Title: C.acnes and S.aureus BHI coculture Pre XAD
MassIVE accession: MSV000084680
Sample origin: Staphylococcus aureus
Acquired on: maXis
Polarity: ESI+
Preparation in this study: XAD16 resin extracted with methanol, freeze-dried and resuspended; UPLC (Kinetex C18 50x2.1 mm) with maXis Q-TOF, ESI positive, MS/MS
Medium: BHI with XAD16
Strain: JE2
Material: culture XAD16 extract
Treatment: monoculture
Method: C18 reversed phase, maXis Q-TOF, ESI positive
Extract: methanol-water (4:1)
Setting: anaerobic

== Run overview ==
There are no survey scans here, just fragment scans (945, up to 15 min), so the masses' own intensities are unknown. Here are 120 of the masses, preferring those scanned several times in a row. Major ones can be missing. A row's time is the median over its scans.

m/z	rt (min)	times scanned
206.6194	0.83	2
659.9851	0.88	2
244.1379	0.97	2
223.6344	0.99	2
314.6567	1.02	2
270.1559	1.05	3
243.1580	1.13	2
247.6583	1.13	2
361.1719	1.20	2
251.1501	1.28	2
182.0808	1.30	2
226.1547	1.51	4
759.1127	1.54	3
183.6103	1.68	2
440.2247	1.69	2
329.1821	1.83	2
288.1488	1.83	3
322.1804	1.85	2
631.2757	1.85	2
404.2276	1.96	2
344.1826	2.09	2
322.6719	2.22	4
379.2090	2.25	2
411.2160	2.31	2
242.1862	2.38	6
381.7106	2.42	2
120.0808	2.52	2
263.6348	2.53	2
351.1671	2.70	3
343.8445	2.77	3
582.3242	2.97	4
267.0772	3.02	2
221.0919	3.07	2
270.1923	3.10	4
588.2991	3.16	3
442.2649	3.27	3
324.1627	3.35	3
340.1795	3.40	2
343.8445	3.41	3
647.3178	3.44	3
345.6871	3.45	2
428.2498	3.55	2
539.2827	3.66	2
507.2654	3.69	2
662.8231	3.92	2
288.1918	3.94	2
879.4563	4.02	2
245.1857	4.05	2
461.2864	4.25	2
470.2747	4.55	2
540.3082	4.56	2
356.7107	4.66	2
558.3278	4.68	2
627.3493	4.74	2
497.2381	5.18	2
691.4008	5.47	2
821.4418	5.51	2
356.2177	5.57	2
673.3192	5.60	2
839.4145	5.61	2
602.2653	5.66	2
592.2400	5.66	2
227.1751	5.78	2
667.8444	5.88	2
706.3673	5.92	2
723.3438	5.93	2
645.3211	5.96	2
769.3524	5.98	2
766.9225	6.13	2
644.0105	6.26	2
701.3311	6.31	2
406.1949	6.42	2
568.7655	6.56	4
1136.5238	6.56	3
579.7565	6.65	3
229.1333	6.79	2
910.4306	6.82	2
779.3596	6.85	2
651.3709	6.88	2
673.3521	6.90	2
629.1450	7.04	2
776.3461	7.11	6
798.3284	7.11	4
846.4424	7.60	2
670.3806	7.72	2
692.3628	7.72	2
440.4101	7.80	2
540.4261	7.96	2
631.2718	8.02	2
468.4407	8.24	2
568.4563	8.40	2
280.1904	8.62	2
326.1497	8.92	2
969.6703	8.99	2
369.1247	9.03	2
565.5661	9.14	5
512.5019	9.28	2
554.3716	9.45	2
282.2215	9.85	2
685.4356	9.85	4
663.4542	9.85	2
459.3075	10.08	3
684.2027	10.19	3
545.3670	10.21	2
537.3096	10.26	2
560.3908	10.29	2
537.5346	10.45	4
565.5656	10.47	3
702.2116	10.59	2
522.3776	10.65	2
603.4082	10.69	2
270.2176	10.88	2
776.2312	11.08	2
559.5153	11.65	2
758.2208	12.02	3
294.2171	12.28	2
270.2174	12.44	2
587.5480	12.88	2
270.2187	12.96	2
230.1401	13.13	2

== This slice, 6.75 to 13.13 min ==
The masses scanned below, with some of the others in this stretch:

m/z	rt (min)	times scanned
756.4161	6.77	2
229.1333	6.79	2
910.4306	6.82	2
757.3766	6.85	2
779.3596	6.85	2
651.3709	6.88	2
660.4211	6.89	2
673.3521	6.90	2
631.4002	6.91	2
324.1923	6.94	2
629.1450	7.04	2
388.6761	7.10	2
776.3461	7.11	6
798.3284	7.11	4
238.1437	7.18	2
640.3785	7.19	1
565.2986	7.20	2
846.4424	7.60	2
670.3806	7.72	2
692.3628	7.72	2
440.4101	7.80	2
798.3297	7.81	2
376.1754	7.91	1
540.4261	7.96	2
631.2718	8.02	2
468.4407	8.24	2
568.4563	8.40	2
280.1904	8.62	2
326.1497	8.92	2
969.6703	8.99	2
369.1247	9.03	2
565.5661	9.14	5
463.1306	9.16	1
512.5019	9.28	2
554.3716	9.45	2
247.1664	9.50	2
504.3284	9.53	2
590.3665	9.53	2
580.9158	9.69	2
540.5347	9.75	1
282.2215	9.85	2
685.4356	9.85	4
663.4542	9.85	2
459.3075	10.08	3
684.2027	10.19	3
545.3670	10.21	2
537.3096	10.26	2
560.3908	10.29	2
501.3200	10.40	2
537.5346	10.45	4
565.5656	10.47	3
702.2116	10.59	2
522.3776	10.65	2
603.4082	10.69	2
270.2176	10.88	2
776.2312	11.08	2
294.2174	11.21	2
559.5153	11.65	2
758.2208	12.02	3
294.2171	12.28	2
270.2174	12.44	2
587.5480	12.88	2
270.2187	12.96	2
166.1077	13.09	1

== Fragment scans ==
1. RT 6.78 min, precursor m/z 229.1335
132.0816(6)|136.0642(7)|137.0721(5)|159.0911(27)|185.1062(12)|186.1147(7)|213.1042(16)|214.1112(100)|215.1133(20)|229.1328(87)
Ion formula probably C14H17N2O+. This spectrum alone may not be enough to confirm it.

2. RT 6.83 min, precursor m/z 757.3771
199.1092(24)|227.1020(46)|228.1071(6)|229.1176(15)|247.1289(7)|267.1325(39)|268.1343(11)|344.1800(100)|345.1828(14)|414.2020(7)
Peaks explained: 414.2020 C22H28N3O5+, 229.1176 C10H17N2O4+, 227.1020 C10H15N2O4+. Ion formula probably C37H53N6O11+. Confidence 0.78.

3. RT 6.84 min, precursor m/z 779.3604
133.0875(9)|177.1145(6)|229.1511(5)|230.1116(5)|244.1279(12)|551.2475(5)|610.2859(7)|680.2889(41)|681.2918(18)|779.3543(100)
Ion formula probably C37H52N6NaO11+. Another ion of the same compound would help confirm this. Confidence 0.76.

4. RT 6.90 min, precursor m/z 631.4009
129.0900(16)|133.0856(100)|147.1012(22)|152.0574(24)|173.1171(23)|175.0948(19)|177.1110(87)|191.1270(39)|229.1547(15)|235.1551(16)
Not annotated.

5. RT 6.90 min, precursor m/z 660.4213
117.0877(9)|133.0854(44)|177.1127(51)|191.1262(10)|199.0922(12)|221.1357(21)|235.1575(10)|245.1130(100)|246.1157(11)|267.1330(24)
Formula candidates: C36H58N3O8+, score 0.10.

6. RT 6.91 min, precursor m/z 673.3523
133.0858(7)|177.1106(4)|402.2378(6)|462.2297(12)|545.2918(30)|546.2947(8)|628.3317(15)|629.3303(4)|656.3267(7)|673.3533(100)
Mass differences fit NH3 to 656.3267, CH3NO to 628.3317. Assigned ions: 656.3267 C31H47N5NaO9+, 628.3317 C30H47N5NaO8+. Likely formula C31H50N6O9 ([M+Na]+, ion C31H50N6NaO9+). Confidence 0.76.

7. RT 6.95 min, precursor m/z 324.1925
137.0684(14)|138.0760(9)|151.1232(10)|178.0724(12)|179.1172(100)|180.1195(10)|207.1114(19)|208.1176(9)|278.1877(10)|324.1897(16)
Mass differences fit CH2O2 to 278.1877. Likely formula C16H25N3O4 ([M+H]+, ion C16H26N3O4+). Confidence 0.87. Class: Carboxylic acids and derivatives. This scan alone may not settle the call.

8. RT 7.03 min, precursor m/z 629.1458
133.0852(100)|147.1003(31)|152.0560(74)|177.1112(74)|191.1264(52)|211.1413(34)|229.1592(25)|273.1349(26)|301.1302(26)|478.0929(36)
Ion formula probably C20H26N10O12P+. Confidence 0.54.
Ranked candidates for C20H25N10O12P [M+H]+: Nc1nc2c(ncn2C2OC(COP(=O)(O)OC3C(CO)OC(n4cnc5c(=O)[nH]c(N)nc54)C3O)C(O)C2O)c(=O)[nH]1 0.19 | Nc1nc2c(ncn2C2OC(COP(=O)(O)OC3C(O)C(CO)OC3n3cnc4c(=O)[nH]c(N)nc43)C(O)C2O)c(=O)[nH]1 0.05 | other 0.76

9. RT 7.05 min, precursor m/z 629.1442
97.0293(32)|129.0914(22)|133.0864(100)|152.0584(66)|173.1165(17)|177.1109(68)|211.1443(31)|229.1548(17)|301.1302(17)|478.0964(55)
Low-mass fragments fit 133.0864 C6H13O3+, 129.0914 C7H13O2+.

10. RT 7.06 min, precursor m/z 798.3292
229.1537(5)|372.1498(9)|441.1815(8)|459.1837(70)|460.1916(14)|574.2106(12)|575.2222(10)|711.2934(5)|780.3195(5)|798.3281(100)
Likely formula C35H49N7O13 ([M+Na]+, ion C35H49N7NaO13+). Confidence 0.88. Class: Polypeptides. Another ion of the same compound would help confirm this.

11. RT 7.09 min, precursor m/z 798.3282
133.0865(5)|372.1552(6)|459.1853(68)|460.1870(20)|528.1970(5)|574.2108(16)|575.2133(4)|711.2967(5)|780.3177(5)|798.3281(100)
Likely formula C35H49N7O13 ([M+Na]+, ion C35H49N7NaO13+). Confidence 0.89. Class: Polypeptides. Another ion of the same compound would help confirm this.

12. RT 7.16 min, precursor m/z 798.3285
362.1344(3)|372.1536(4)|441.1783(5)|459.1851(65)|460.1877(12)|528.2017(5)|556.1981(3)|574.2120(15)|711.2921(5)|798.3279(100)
Likely formula C35H49N7O13 ([M+Na]+, ion C35H49N7NaO13+). Confidence 0.89. Class: Polypeptides. Another ion of the same compound would help confirm this.

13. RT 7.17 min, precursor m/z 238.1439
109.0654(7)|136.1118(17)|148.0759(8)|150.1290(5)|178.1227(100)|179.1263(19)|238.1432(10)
Mass differences fit C2H4O2 to 178.1227. Fragments: 178.1227 C11H16NO+, 148.0759 C9H10NO+, 136.1118 C9H14N+, 109.0654 C7H9O+. Likely formula C13H19NO3 ([M+H]+, ion C13H20NO3+). Confidence 0.85.

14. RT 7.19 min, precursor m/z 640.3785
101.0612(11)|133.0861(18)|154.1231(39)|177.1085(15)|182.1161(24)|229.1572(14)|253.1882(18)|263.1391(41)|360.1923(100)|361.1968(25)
Low-mass fragments fit 154.1231 C9H16NO+, 133.0861 C6H13O3+.

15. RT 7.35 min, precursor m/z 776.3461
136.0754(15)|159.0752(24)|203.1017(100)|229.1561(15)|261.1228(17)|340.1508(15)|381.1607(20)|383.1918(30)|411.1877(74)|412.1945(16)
This mass peaks at the same time as that of scan 10, and the two masses fit one molecule, C35H49N7O13, as [M+Na]+ there and [M+H]+ here. That would make the ion C35H50N7O13+.

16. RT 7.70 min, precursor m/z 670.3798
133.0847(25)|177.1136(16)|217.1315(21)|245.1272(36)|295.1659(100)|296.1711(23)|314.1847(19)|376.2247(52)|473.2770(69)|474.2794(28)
Fragments: 314.1847 C18H24N3O2+, 295.1659 C15H23N2O4+. Likely formula C35H51N5O8 ([M+H]+, ion C35H52N5O8+). Confidence 0.92. Class: Polypeptides.

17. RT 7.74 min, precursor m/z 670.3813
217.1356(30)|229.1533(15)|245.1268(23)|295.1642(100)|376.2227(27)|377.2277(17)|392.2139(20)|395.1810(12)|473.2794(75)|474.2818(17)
Fragments: 473.2794 C30H37N2O3+, 395.1810 C19H27N2O7+, 392.2139 C15H30N5O7+, 377.2277 C17H33N2O7+, 376.2227 C20H30N3O4+, 295.1642 C15H23N2O4+. Likely formula C35H51N5O8 ([M+H]+, ion C35H52N5O8+). Confidence 0.89. Class: Polypeptides.

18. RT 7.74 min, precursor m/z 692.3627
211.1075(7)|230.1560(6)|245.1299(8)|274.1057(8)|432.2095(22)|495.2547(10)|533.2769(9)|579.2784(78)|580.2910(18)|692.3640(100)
Appears at about the same time as scan 16, and together they fit one molecule, C35H51N5O8, as [M+H]+ there and [M+Na]+ here. That would make the ion C35H51N5NaO8+.

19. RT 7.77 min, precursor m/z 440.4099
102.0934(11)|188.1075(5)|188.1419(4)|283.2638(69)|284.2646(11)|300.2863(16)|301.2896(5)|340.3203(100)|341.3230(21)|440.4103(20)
Likely formula C27H53NO3 ([M+H]+, ion C27H54NO3+). This scan alone may not settle the call. Confidence 0.89.
Ranked candidates for C27H53NO3 [M+H]+: CCCCCCCCCCCCCCCC(=O)OCCN1C(C)(C)CC(O)CC1(C)C (in silico) 0.18 | other 0.82

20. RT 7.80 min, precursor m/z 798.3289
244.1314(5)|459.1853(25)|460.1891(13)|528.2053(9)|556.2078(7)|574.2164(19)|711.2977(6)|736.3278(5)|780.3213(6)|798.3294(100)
Mass differences fit H2O to 780.3213. Likely formula C35H49N7O13 ([M+Na]+, ion C35H49N7NaO13+). Confidence 0.89. Class: Polypeptides. Another ion of the same compound would help confirm this.

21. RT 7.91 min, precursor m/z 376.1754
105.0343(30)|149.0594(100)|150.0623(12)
Fragment formulas: 149.0594 C9H9O2+, 105.0343 C7H5O+. Best structure, with high confidence: Triethylene glycol dibenzoate, O=C(OCCOCCOCCOC(=O)c1ccccc1)c1ccccc1 (C20H22O6, [M+NH4]+). Confidence 0.97. Class: Benzene and substituted derivatives.
Ranked candidates for C20H22O6 [M+NH4]+: Triethylene glycol dibenzoate, O=C(OCCOCCOCCOC(=O)c1ccccc1)c1ccccc1 0.97 | other 0.03

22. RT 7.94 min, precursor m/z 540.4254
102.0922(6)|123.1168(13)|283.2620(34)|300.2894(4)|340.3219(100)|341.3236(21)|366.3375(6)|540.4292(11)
Peaks explained: 366.3375 C23H44NO2+, 340.3219 C21H42NO2+, 300.2894 C18H38NO2+, 283.2620 C18H35O2+, 123.1168 C9H15+, 102.0922 C5H12NO+. Likely formula C31H57NO6 ([M+H]+, ion C31H58NO6+). Confidence 0.80. Class: Fatty Acyls.
Ranked candidates for C31H57NO6 [M+H]+: CCCCCCCCCCCCCCCC(=O)OCCN1C(C)(C)CC(OC(=O)CCC(=O)O)CC1(C)C (in silico) 0.23 | other 0.77

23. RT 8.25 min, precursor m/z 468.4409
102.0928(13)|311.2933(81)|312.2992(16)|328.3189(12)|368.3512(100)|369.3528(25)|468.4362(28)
Fragment formulas: 368.3512 C23H46NO2+, 328.3189 C20H42NO2+, 311.2933 C20H39O2+. Tentatively CCCCCCCCCCCCCCCCCC(=O)OCCN1C(C)(C)CC(O)CC1(C)C or a related isomer (C29H57NO3, [M+H]+). Confidence 0.62. Class: Fatty Acyls.

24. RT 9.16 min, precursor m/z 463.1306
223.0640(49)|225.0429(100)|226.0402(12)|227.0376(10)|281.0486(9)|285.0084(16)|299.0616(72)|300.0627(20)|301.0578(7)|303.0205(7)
Likely siloxane background ion. Confidence 0.92.

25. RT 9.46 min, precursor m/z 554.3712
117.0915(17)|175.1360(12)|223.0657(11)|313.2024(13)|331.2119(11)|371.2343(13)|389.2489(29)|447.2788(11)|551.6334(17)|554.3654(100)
Low-mass fragments fit 117.0915 C6H13O2+.

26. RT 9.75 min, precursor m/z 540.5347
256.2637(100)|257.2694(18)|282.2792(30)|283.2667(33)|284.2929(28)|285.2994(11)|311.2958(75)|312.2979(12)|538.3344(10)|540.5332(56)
Ion formula probably C34H70NO3+. This scan alone may not settle the call. Confidence 0.89.

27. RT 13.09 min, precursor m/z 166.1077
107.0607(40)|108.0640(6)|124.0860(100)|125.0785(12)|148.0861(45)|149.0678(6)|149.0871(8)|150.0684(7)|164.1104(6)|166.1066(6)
Ion formula probably C7H12N5+. This spectrum alone may not be enough to confirm it. Confidence 0.68.

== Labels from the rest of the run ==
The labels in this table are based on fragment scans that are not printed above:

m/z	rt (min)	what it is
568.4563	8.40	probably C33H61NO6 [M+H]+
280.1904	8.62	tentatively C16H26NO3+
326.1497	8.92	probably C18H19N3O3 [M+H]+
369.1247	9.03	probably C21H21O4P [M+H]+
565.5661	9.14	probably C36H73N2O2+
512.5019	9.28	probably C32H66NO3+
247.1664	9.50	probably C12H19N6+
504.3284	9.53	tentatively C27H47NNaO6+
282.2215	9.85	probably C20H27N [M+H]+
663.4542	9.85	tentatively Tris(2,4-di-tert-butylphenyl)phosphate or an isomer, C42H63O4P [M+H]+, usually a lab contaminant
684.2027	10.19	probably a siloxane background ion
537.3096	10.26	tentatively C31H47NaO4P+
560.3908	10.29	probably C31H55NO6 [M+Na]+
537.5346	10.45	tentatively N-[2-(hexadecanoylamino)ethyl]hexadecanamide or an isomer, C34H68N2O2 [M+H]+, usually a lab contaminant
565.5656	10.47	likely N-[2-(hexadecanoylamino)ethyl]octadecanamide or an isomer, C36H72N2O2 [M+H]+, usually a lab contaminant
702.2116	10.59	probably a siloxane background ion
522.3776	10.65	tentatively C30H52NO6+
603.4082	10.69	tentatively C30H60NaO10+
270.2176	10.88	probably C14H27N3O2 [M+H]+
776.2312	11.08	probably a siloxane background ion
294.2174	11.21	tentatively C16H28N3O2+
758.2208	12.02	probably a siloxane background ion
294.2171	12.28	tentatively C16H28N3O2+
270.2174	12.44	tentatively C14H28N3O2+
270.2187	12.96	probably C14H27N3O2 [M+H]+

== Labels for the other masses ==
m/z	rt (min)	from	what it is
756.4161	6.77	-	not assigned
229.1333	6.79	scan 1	tentatively C14H17N2O+
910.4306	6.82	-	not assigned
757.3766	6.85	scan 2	tentatively C37H53N6O11+
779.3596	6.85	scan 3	tentatively C37H52N6NaO11+
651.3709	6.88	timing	probably [M+H]+ of the molecule that gives 673.3521 (C31H50N6O9)
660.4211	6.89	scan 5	not assigned
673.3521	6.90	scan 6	probably C31H50N6O9 [M+Na]+
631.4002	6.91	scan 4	not assigned
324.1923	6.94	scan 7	probably C16H25N3O4 [M+H]+
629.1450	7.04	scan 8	tentatively C20H26N10O12P+
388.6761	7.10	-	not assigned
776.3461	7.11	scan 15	probably C35H49N7O13 [M+H]+
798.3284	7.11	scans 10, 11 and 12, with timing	probably [M+Na]+ of the molecule that gives 776.3461 (C35H49N7O13)
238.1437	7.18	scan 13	probably C13H19NO3 [M+H]+
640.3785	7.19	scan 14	not assigned
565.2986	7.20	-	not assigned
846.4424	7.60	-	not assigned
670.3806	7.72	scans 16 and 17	probably C35H51N5O8 [M+H]+
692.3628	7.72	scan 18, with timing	probably [M+Na]+ of the molecule that gives 670.3806 (C35H51N5O8)
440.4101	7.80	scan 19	probably C27H53NO3 [M+H]+
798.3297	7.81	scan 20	probably C35H49N7O13 [M+Na]+
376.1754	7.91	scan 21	Triethylene glycol dibenzoate, C20H22O6 [M+NH4]+, usually a lab contaminant
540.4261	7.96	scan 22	probably C31H57NO6 [M+H]+
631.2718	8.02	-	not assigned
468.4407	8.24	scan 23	tentatively CCCCCCCCCCCCCCCCCC(=O)OCCN1C(C)(C)CC(O)CC1(C)C or an isomer, C29H57NO3 [M+H]+, usually a lab contaminant
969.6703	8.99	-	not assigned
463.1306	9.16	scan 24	probably a siloxane background ion
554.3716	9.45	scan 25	not assigned
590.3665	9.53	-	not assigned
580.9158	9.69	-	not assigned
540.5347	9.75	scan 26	tentatively C34H70NO3+
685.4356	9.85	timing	probably [M+Na]+ of the molecule that gives 663.4542 (tentatively Tris(2,4-di-tert-butylphenyl)phosphate or an isomer), usually a lab contaminant
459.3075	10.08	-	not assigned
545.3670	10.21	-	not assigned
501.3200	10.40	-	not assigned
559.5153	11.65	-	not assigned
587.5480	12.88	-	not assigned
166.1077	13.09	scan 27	tentatively C7H12N5+

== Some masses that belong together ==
- At 6.90 min, 2 masses probably come from one molecule, C31H50N6O9: 673.3521 [M+Na]+ and 651.3709 [M+H]+.
- At 7.11 min, 2 masses probably come from one molecule, C35H49N7O13: 776.3461 [M+H]+ and 798.3284 [M+Na]+.
- At 7.72 min, 2 masses probably come from one molecule, C35H51N5O8: 670.3806 [M+H]+ and 692.3628 [M+Na]+.
- At 9.85 min, 2 masses probably come from one molecule, tentatively Tris(2,4-di-tert-butylphenyl)phosphate or an isomer (C42H63O4P), usually a lab contaminant: 663.4542 [M+H]+ and 685.4356 [M+Na]+.